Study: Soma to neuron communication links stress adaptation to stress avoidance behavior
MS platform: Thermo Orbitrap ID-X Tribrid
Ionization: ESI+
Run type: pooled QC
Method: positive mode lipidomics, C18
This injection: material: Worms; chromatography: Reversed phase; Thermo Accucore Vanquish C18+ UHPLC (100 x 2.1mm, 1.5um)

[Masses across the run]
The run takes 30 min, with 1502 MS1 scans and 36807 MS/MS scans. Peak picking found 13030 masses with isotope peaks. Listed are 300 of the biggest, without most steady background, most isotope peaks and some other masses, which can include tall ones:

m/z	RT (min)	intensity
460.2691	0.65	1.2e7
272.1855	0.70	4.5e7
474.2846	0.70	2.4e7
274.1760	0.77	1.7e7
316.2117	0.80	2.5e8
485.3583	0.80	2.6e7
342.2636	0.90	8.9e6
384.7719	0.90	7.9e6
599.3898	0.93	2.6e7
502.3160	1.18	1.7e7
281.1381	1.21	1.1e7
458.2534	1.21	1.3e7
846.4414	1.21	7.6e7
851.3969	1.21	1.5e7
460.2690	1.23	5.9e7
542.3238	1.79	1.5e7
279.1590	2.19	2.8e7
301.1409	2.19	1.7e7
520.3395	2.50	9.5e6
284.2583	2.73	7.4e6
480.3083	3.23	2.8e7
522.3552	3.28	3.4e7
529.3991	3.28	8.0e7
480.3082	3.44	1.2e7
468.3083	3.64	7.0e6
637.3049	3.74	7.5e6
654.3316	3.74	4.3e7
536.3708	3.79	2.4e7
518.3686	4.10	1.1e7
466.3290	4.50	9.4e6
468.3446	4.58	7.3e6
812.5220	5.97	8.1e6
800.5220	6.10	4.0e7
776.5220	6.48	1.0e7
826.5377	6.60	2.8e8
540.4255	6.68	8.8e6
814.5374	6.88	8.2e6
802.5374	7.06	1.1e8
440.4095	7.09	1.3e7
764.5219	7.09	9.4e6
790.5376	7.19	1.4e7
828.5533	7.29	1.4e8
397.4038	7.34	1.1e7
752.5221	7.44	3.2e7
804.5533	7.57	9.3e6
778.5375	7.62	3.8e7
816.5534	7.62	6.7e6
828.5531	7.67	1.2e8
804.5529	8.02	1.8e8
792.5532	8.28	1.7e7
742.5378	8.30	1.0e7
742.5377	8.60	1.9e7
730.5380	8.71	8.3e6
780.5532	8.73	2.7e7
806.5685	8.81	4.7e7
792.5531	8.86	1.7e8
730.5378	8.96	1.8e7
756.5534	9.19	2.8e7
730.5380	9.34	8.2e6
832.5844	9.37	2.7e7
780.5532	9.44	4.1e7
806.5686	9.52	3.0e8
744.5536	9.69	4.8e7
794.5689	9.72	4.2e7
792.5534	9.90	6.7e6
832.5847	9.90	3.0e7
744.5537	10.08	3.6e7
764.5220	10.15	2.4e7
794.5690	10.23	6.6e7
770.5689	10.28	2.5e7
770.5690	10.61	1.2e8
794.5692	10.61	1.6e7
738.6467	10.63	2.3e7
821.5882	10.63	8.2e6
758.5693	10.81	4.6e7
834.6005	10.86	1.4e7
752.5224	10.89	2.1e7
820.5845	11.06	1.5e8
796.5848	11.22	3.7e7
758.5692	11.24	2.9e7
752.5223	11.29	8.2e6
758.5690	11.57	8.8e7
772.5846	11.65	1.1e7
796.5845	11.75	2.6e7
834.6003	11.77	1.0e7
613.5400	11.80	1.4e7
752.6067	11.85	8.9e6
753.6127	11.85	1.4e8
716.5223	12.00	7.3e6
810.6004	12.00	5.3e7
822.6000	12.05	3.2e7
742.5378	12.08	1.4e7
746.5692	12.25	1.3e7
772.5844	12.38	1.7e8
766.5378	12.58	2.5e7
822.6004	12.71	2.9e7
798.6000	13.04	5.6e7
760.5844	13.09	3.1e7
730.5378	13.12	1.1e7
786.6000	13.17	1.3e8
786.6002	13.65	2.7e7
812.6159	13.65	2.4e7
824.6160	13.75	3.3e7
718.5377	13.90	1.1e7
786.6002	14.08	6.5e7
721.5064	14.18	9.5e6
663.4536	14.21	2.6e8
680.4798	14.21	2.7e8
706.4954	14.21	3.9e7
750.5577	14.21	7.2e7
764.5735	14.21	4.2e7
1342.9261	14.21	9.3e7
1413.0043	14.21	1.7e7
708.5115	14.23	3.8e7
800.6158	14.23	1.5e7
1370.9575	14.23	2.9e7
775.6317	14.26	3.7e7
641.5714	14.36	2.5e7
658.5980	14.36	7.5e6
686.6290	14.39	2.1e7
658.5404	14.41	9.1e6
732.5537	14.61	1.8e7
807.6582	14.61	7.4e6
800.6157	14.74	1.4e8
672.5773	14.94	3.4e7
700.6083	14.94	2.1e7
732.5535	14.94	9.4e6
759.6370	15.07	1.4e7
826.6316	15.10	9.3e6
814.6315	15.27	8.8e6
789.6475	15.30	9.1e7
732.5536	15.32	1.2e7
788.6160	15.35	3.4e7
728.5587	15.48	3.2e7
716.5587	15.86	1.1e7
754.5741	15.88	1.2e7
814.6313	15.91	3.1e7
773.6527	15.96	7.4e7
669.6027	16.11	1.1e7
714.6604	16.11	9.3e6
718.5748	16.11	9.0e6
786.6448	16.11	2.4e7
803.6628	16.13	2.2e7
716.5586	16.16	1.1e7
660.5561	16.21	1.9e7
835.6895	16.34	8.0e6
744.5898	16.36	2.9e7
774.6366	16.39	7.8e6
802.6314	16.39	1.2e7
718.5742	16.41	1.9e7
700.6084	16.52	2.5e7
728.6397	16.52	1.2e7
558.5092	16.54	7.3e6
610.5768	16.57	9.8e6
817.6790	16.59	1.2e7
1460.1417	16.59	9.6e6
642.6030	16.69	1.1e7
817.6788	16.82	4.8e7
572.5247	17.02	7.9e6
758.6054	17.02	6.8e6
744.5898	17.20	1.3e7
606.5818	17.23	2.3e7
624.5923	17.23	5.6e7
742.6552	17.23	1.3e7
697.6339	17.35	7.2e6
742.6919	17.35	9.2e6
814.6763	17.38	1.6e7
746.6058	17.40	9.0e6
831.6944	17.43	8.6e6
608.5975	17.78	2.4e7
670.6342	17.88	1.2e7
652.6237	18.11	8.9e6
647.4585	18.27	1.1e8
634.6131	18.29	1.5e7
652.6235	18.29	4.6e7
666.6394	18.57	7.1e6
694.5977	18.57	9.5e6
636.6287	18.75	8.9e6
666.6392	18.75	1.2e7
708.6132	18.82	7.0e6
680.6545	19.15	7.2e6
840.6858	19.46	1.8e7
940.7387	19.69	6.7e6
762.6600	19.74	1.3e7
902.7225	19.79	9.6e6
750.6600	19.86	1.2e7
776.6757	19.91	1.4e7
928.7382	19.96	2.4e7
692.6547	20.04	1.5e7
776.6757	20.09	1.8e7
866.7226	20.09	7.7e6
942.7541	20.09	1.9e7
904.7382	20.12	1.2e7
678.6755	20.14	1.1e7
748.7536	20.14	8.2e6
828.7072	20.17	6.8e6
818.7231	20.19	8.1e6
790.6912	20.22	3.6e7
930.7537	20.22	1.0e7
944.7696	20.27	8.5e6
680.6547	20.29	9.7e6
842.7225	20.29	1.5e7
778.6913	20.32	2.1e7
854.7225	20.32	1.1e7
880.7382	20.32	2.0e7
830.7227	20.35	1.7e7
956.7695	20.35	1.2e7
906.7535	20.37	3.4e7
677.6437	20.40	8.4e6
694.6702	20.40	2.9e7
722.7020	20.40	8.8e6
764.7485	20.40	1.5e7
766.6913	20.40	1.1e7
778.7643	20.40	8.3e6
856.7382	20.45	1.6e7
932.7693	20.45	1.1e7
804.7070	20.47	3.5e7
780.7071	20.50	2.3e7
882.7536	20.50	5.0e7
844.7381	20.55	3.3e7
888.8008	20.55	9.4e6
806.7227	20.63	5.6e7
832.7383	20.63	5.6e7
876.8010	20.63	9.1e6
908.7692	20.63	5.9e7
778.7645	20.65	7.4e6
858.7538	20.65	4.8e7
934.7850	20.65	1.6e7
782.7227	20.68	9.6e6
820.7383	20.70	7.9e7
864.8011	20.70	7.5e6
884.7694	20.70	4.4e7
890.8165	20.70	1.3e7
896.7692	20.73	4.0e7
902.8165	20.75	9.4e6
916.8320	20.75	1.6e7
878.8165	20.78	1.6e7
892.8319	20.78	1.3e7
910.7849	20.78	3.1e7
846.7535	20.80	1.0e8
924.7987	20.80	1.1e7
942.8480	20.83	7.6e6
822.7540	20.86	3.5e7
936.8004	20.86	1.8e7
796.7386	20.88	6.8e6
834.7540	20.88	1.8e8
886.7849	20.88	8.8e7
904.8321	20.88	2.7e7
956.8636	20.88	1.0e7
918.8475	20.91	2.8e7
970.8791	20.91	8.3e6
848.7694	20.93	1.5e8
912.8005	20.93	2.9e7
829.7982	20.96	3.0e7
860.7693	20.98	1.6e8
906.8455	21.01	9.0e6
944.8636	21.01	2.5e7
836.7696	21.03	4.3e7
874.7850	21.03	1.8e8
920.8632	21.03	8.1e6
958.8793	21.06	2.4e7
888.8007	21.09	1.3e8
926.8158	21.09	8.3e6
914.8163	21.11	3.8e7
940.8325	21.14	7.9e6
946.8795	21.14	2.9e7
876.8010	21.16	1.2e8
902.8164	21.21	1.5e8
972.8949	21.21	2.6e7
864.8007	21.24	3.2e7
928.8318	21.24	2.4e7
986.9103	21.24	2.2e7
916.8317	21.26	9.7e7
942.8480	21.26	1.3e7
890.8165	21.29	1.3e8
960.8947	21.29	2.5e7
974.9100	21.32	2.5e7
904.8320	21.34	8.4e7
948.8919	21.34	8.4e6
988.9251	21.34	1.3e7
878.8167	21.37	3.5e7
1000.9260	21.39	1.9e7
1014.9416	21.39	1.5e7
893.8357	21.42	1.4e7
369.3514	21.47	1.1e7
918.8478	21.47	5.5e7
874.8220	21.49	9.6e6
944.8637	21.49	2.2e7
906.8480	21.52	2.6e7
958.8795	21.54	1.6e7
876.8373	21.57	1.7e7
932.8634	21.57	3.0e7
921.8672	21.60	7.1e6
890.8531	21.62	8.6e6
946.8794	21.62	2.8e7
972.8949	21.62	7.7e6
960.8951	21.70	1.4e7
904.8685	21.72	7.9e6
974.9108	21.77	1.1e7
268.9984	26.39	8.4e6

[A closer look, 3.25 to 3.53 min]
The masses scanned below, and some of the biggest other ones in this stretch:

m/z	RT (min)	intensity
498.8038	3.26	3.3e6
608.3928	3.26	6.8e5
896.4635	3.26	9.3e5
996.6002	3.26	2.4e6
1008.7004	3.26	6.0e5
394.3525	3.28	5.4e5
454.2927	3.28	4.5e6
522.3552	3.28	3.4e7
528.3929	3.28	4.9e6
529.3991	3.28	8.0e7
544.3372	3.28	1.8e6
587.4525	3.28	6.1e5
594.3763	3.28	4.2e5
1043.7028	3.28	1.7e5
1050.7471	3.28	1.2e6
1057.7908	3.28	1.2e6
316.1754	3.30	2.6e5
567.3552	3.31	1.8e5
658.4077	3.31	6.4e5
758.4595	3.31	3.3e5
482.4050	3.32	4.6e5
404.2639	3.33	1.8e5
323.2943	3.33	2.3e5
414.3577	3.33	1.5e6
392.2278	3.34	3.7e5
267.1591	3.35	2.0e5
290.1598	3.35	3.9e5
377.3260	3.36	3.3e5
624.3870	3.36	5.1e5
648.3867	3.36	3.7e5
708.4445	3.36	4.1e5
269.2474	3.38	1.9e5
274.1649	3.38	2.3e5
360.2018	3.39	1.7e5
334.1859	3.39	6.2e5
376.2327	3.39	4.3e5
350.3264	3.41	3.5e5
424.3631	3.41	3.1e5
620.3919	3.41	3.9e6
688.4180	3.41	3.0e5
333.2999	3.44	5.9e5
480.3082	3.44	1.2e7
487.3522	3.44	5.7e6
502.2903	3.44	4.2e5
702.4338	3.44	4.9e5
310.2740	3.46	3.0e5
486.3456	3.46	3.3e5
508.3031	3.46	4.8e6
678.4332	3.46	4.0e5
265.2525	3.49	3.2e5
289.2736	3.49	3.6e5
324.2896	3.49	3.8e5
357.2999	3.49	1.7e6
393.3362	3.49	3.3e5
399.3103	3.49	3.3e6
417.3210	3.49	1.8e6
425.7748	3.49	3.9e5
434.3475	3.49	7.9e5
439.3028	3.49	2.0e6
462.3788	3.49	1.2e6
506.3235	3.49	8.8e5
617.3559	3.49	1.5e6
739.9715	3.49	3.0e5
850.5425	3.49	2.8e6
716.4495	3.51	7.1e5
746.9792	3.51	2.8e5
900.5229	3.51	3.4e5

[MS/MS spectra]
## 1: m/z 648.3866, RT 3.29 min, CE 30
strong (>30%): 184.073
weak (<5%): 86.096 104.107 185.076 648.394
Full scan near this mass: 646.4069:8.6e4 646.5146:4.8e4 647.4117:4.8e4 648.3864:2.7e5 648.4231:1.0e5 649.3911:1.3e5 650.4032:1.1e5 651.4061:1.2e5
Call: Tentatively the lipid PC 24:3;O2 (C32H58NO10P, [M+H]+). Estimated probability 0.57.
Fragment ions: m/z 184.073 C5H15NO4P+

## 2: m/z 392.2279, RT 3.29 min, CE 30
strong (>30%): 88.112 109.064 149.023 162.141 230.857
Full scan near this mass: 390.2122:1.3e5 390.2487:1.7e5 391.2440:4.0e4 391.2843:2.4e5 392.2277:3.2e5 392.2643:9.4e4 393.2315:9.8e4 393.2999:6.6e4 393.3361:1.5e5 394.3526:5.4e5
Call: Best ion formula, uncertain: C18H34NO8+. This scan alone may not settle the call. Estimated probability 0.79.
Fragment ions: m/z 149.023 C8H5O3+ | m/z 109.064 C7H9O+ | m/z 88.112 C5H14N+

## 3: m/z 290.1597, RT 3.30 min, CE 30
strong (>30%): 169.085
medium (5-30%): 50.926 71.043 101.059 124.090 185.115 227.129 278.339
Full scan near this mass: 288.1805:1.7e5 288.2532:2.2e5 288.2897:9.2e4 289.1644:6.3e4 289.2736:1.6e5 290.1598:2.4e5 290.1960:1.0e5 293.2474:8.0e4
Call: The ion is C13H24NO6+. This scan alone may not settle the call.

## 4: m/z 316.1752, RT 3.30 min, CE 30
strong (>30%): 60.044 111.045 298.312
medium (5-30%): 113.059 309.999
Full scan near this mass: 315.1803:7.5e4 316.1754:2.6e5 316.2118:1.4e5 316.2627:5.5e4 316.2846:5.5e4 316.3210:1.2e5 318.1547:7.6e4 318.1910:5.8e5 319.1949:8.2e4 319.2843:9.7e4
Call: The ion is C15H26NO6+. This scan alone may not settle the call. The spectrum may be mixed.

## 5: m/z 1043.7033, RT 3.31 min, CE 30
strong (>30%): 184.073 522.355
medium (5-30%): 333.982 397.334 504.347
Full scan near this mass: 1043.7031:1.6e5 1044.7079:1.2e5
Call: Likely the lipid LPC 18:1 (C26H52NO7P, [2M+H]+). Another ion of the same compound would help confirm this. Estimated probability 0.84.
Fragment ions: m/z 504.347 C33H46NO3+ | m/z 184.073 C5H15NO4P+

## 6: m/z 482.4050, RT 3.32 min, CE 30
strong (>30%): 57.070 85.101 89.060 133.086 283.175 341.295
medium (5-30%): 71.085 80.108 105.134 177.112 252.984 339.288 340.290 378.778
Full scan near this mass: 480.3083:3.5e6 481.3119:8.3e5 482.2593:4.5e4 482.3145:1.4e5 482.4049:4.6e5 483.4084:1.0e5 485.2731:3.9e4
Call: [M+NH4]+ of C25H52O7; a weak lead is CCCCCCCCCCCCCOCCOCCOCCOCCOCCOCCO or something close to it. Estimated probability 0.51. Class: Organooxygen compounds.
Fragment ions: m/z 283.175 C12H27O7+ | m/z 85.101 C6H13+ | m/z 71.085 C5H11+ | m/z 57.070 C4H9+
Structure candidates for C25H52O7 [M+NH4]+, most likely first: 30% CCCCCCCCCCCCCOCCOCCOCCOCCOCCOCCO | 7% CCCCCCCCCCCC(C)OCCOCCOCCOCCOCCOCCO (in silico) | 63% other

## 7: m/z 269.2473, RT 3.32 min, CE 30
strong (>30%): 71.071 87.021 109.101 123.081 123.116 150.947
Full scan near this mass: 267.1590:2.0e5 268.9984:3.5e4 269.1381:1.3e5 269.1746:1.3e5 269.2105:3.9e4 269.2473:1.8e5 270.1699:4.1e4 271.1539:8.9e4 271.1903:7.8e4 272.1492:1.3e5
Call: Best ion formula, uncertain: C17H33O2+. The spectrum may be mixed.

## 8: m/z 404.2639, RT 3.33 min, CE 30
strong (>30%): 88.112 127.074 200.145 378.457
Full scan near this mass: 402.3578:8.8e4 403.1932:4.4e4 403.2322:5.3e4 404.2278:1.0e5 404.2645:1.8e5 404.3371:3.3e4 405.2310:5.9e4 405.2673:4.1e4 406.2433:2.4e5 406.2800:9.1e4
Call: Best ion formula, uncertain: C20H38NO7+. This scan alone may not settle the call.

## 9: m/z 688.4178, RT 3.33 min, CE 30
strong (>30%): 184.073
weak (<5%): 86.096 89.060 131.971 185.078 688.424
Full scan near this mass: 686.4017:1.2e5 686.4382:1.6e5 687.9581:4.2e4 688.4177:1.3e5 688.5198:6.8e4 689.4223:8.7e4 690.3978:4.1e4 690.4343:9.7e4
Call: Likely the lipid PS 29:3 (C35H62NO10P, [M+H]+). This scan alone may not settle the call. Estimated probability 0.81.
Fragment ions: m/z 688.424 C35H63NO10P+ precursor | m/z 184.073 C5H15NO4P+

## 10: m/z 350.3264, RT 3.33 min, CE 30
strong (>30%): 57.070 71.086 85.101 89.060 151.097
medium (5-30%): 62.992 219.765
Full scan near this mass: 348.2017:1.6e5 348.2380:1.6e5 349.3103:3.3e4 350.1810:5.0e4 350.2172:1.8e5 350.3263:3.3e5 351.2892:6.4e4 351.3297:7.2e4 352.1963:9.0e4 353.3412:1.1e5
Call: [M+NH4]+ of C19H40O4; a weak lead is 2-[2-(2-tridecoxyethoxy)ethoxy]ethanol, CCCCCCCCCCCCCOCCOCCOCCO or something close to it. Estimated probability 0.56. Class: Organooxygen compounds.
Fragment ions: m/z 151.097 C6H15O4+ | m/z 85.101 C6H13+ | m/z 71.086 C5H11+ | m/z 57.070 C4H9+

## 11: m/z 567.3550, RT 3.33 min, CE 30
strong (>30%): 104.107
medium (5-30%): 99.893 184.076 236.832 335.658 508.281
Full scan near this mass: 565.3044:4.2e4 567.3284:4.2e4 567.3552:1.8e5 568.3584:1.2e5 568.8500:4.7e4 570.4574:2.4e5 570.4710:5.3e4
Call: Losses from the precursor: C3H9N to 508.281. Fragments with one fitting formula: 104.107 C5H14NO+. Formula: undetermined. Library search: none.

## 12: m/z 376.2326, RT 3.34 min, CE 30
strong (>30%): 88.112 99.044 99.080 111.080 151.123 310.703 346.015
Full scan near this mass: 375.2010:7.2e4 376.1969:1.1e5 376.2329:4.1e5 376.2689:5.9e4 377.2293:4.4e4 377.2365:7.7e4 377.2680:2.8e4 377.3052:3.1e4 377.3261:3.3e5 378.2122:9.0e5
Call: The ion is C18H34NO7+. This scan alone may not settle the call. Estimated probability 0.91.
Fragment ions: m/z 111.080 C7H11O+ | m/z 99.080 C6H11O+ | m/z 99.044 C5H7O2+ | m/z 88.112 C5H14N+

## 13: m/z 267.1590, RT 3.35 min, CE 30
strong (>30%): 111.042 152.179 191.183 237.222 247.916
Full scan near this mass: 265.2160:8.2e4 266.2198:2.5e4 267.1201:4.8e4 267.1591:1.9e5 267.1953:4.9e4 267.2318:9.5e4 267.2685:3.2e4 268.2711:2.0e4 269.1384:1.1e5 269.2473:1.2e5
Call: The ion is C15H23O4+. This scan alone may not settle the call. Some main peaks are unassigned, so the spectrum may be mixed. The spectrum may be mixed.

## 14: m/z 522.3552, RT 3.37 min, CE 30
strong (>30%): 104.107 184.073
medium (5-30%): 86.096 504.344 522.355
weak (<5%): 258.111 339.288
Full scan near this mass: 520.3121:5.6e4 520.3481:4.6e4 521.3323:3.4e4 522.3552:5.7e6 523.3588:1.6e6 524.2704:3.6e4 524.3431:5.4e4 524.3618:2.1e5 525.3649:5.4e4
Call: Elutes with scan 5, and together they fit one molecule, C26H52NO7P, as [2M+H]+ there and [M+H]+ here. [M+H]+ of LPC 18:1, C26H52NO7P (rule-based lipid annotation).
Fragment ions: m/z 522.355 C26H53NO7P+ precursor | m/z 504.344 C26H51NO6P+ (loss of H2O) | m/z 184.073 C5H15NO4P+ | m/z 104.107 C5H14NO+ | m/z 86.096 C5H12N+

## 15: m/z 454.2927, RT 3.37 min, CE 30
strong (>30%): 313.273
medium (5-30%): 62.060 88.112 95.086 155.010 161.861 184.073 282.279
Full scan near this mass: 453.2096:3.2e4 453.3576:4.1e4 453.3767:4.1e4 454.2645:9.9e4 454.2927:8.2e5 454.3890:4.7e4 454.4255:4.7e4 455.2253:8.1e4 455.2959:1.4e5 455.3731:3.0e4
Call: The ion is C21H45NO7P+. Estimated probability 1.00. Class: Glycerophospholipids.
Fragment ions: m/z 313.273 C19H37O3+ | m/z 282.279 C18H36NO+ | m/z 184.073 C5H15NO4P+ | m/z 155.010 C3H8O5P+ | m/z 95.086 C7H11+ | m/z 88.112 C5H14N+ | m/z 62.060 C2H8NO+

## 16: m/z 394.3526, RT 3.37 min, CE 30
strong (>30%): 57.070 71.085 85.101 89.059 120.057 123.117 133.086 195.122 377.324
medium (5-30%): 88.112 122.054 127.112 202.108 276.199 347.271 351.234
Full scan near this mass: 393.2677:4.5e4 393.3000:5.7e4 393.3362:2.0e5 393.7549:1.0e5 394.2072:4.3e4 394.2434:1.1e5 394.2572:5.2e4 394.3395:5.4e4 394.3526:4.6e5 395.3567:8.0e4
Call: Ion C21H48NO5+, likely [M+NH4]+ of C21H44O5; structure open. Estimated probability 0.91. Class: Organooxygen compounds. This scan alone may not settle the call.
Fragment ions: m/z 377.324 C21H45O5+ (loss of NH3) | m/z 195.122 C8H19O5+ | m/z 127.112 C8H15O+ | m/z 123.117 C9H15+ | m/z 85.101 C6H13+ | m/z 71.085 C5H11+ | m/z 57.070 C4H9+
Structure candidates for C21H44O5 [M+NH4]+, most likely first: 12% 2-[2-[2-(2-tridecoxyethoxy)ethoxy]ethoxy]ethanol, CCCCCCCCCCCCCOCCOCCOCCOCCO | 6% 2-[2-[2-(2-tridecan-7-yloxyethoxy)ethoxy]ethoxy]ethanol, CCCCCCC(CCCCCC)OCCOCCOCCOCCO | 4% CCCCCCCCCCCC(C)OCCOCCOCCOCCO (in silico) | 78% other

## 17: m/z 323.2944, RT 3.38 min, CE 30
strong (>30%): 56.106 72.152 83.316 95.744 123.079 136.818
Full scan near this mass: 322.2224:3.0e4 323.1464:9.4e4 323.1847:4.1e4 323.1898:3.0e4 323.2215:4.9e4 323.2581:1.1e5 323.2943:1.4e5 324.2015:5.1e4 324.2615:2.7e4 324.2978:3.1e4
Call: Best ion formula, uncertain: C21H39O2+. This scan alone may not settle the call. Some main peaks are unassigned, so the spectrum may be mixed. The spectrum may be mixed.

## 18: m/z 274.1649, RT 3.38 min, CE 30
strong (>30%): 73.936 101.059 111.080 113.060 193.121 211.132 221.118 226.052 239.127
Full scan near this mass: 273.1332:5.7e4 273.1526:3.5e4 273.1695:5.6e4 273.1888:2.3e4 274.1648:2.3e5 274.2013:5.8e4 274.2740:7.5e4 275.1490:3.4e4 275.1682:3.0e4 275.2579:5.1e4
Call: Ion C13H24NO5+, likely [M+NH4]+ of C13H20O5; structure open. Estimated probability 0.95.
Fragment ions: m/z 239.127 C13H19O4+ (loss of H2O + NH3) | m/z 211.132 C12H19O3+ (loss of CH5NO2) | m/z 193.121 C12H17O2+ | m/z 113.060 C6H9O2+ | m/z 111.080 C7H11O+ | m/z 101.059 C5H9O2+

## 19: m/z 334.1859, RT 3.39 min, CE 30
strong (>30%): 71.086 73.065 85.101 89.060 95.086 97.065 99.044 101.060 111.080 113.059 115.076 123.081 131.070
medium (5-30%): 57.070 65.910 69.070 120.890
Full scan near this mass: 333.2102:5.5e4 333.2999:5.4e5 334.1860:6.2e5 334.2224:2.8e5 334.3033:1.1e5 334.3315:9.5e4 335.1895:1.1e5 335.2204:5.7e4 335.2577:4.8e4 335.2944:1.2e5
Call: The ion is C15H28NO7+. Estimated probability 0.95.
Fragment ions: m/z 131.070 C6H11O3+ | m/z 123.081 C8H11O+ | m/z 115.076 C6H11O2+ | m/z 113.059 C6H9O2+ | m/z 111.080 C7H11O+ | m/z 101.060 C5H9O2+ | m/z 99.044 C5H7O2+ | m/z 97.065 C6H9O+ | m/z 95.086 C7H11+ | m/z 89.060 C4H9O2+ | m/z 85.101 C6H13+ | m/z 73.065 C4H9O+ | m/z 71.086 C5H11+ | m/z 69.070 C5H9+ | m/z 57.070 C4H9+

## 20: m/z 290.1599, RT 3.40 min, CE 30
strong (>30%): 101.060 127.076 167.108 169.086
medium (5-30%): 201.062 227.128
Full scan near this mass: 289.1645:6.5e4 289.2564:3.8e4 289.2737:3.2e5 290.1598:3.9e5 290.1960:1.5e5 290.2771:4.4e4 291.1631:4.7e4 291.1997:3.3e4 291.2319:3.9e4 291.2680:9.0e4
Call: The ion is C13H24NO6+. Estimated probability 0.97.
Fragment ions: m/z 227.128 C12H19O4+ (loss of CH5NO2) | m/z 201.062 C8H11NO5+• | m/z 169.086 C9H13O3+ | m/z 127.076 C7H11O2+ | m/z 101.060 C5H9O2+

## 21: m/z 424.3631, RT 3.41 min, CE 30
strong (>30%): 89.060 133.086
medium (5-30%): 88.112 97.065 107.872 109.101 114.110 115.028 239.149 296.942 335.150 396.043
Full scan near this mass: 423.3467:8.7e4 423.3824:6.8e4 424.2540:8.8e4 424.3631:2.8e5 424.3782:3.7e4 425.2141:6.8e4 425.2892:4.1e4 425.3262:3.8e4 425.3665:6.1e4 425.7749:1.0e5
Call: Best ion formula, uncertain: C22H50NO6+. Estimated probability 0.74.
Fragment ions: m/z 239.149 C10H23O6+ | m/z 109.101 C8H13+ | m/z 97.065 C6H9O+

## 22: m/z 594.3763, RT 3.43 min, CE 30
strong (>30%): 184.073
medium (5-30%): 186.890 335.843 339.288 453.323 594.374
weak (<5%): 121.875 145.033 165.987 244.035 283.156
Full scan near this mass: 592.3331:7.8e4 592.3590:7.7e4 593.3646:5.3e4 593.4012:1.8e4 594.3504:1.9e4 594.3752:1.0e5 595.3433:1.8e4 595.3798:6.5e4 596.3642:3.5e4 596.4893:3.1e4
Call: The ion is C29H57NO9P+. Estimated probability 0.93.
Fragment ions: m/z 594.374 C29H57NO9P+ precursor | m/z 339.288 C21H39O3+ | m/z 184.073 C5H15NO4P+

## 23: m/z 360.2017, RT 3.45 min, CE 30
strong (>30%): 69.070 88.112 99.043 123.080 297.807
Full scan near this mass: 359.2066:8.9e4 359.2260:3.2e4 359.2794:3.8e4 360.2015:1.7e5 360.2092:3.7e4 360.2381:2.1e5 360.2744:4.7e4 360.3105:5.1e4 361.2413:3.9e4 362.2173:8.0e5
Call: The ion is C17H30NO7+. Another ion of the same compound would help confirm this. Estimated probability 0.94.
Fragment ions: m/z 123.080 C8H11O+ | m/z 88.112 C5H14N+ | m/z 69.070 C5H9+

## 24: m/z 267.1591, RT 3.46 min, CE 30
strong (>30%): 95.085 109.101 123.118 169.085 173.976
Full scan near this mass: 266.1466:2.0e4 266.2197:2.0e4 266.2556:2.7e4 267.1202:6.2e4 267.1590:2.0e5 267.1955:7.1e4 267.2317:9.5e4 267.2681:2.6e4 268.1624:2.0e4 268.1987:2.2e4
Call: The ion is C15H23O4+. Estimated probability 0.92.
Fragment ions: m/z 169.085 C9H13O3+ (loss of C6H10O) | m/z 109.101 C8H13+ | m/z 95.085 C7H11+

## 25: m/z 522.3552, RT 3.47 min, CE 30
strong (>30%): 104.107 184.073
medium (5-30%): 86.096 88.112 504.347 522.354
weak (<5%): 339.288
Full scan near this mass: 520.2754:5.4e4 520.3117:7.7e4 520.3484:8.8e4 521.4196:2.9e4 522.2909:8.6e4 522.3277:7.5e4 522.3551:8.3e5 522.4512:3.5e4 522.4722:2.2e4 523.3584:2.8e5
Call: Appears at about the same time as scan 5, and the two masses fit one molecule, C26H52NO7P, as [2M+H]+ there and [M+H]+ here. Lipid: LPC 18:1 (C26H52NO7P, [M+H]+). Double-bond position and branching are not determined.
Fragment ions: m/z 522.354 C26H53NO7P+ precursor | m/z 184.073 C5H15NO4P+ | m/z 104.107 C5H14NO+ | m/z 88.112 C5H14N+ | m/z 86.096 C5H12N+

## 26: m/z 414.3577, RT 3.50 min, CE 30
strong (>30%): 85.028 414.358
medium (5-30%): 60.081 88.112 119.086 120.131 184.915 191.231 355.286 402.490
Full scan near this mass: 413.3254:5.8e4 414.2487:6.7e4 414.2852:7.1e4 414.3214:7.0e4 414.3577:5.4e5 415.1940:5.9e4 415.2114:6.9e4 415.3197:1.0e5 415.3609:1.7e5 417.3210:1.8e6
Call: The ion is C24H48NO4+. Estimated probability 1.00. Class: Fatty Acyls.
Fragment ions: m/z 414.358 C24H48NO4+ precursor | m/z 119.086 C9H11+ | m/z 88.112 C5H14N+ | m/z 85.028 C4H5O2+ | m/z 60.081 C3H10N+

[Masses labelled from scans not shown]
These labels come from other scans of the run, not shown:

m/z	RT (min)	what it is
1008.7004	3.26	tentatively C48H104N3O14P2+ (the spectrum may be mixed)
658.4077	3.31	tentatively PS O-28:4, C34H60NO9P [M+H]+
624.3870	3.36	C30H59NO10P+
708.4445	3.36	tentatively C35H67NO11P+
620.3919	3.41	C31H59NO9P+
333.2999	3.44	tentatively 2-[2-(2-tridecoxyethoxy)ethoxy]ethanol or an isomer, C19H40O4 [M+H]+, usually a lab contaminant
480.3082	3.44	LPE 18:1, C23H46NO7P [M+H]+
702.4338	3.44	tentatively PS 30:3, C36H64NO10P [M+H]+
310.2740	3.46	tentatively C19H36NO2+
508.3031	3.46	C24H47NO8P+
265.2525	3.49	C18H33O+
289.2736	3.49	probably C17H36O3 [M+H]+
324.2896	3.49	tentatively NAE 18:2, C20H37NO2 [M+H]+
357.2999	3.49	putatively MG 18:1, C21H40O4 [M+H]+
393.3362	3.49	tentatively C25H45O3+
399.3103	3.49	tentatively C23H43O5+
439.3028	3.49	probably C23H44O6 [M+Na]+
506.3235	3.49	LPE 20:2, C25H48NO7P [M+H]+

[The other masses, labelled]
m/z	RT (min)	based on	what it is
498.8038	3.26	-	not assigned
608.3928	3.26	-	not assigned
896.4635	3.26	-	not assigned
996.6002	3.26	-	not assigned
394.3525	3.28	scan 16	probably C21H44O5 [M+NH4]+
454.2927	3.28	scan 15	C21H45NO7P+
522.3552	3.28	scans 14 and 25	LPC 18:1, C26H52NO7P [M+H]+
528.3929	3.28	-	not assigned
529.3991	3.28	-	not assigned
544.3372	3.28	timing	probably [M+Na]+ of the molecule that gives 522.3552 (LPC 18:1)
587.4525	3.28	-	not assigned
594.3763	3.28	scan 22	C29H57NO9P+
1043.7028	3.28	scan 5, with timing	probably [2M+H]+ of the molecule that gives 522.3552 (LPC 18:1)
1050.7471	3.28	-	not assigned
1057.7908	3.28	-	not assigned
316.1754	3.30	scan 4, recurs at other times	probably C15H26NO6+ (the spectrum may be mixed) (perhaps background, or a peak's tail)
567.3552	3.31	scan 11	not assigned
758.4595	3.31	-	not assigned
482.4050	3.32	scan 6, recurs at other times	tentatively CCCCCCCCCCCCCOCCOCCOCCOCCOCCOCCO or an isomer, C25H52O7 [M+NH4]+, usually a lab contaminant (perhaps background, or a peak's tail)
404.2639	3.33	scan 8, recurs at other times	tentatively C20H38NO7+ (perhaps background, or a peak's tail)
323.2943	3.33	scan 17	tentatively C21H39O2+ (the spectrum may be mixed)
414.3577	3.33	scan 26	C24H48NO4+
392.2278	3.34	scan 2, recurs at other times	tentatively C18H34NO8+ (perhaps background, or a peak's tail)
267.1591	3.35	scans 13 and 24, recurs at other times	probably C15H23O4+ (the spectrum may be mixed) (perhaps background, or a peak's tail)
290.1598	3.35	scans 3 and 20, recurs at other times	probably C13H24NO6+ (perhaps background, or a peak's tail)
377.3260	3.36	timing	probably [M+H]+ of the molecule that gives 394.3525 (C21H44O5)
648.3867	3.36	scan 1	tentatively PC 24:3;O2, C32H58NO10P [M+H]+
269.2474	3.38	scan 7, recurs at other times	tentatively C17H33O2+ (the spectrum may be mixed) (perhaps background, or a peak's tail)
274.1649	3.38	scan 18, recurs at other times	probably C13H20O5 [M+NH4]+ (perhaps background, or a peak's tail)
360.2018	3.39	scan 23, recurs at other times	probably C17H30NO7+ (perhaps background, or a peak's tail)
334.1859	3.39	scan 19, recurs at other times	C15H28NO7+ (perhaps background, or a peak's tail)
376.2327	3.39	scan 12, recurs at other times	probably C18H34NO7+ (perhaps background, or a peak's tail)
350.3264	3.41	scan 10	tentatively 2-[2-(2-tridecoxyethoxy)ethoxy]ethanol or an isomer, C19H40O4 [M+NH4]+, usually a lab contaminant
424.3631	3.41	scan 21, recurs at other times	tentatively C22H50NO6+ (perhaps background, or a peak's tail)
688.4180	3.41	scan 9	likely PS 29:3, C35H62NO10P [M+H]+
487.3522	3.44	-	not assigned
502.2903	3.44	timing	probably [M+Na]+ of the molecule that gives 480.3082 (LPE 18:1)
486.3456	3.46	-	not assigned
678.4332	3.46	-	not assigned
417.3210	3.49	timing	probably [M+H]+ of the molecule that gives 439.3028 (C23H44O6)
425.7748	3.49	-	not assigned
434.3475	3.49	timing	probably [M+NH4]+ of the molecule that gives 439.3028 (C23H44O6)
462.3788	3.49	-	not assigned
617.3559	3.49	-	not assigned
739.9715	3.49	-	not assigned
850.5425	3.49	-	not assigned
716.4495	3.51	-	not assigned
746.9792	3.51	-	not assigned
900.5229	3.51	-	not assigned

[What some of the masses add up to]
- At 3.28 min, 3 masses probably come from one molecule, LPC 18:1 (C26H52NO7P): 522.3552 [M+H]+, 544.3372 [M+Na]+ and 1043.7028 [2M+H]+.
- At 3.28 min, 2 masses probably come from one molecule, C21H44O5: 394.3525 [M+NH4]+ and 377.3260 [M+H]+.
- At 3.44 min, 2 masses probably come from one molecule, LPE 18:1 (C23H46NO7P): 480.3082 [M+H]+ and 502.2903 [M+Na]+.
- At 3.49 min, 3 masses probably come from one molecule, C23H44O6: 439.3028 [M+Na]+, 417.3210 [M+H]+ and 434.3475 [M+NH4]+.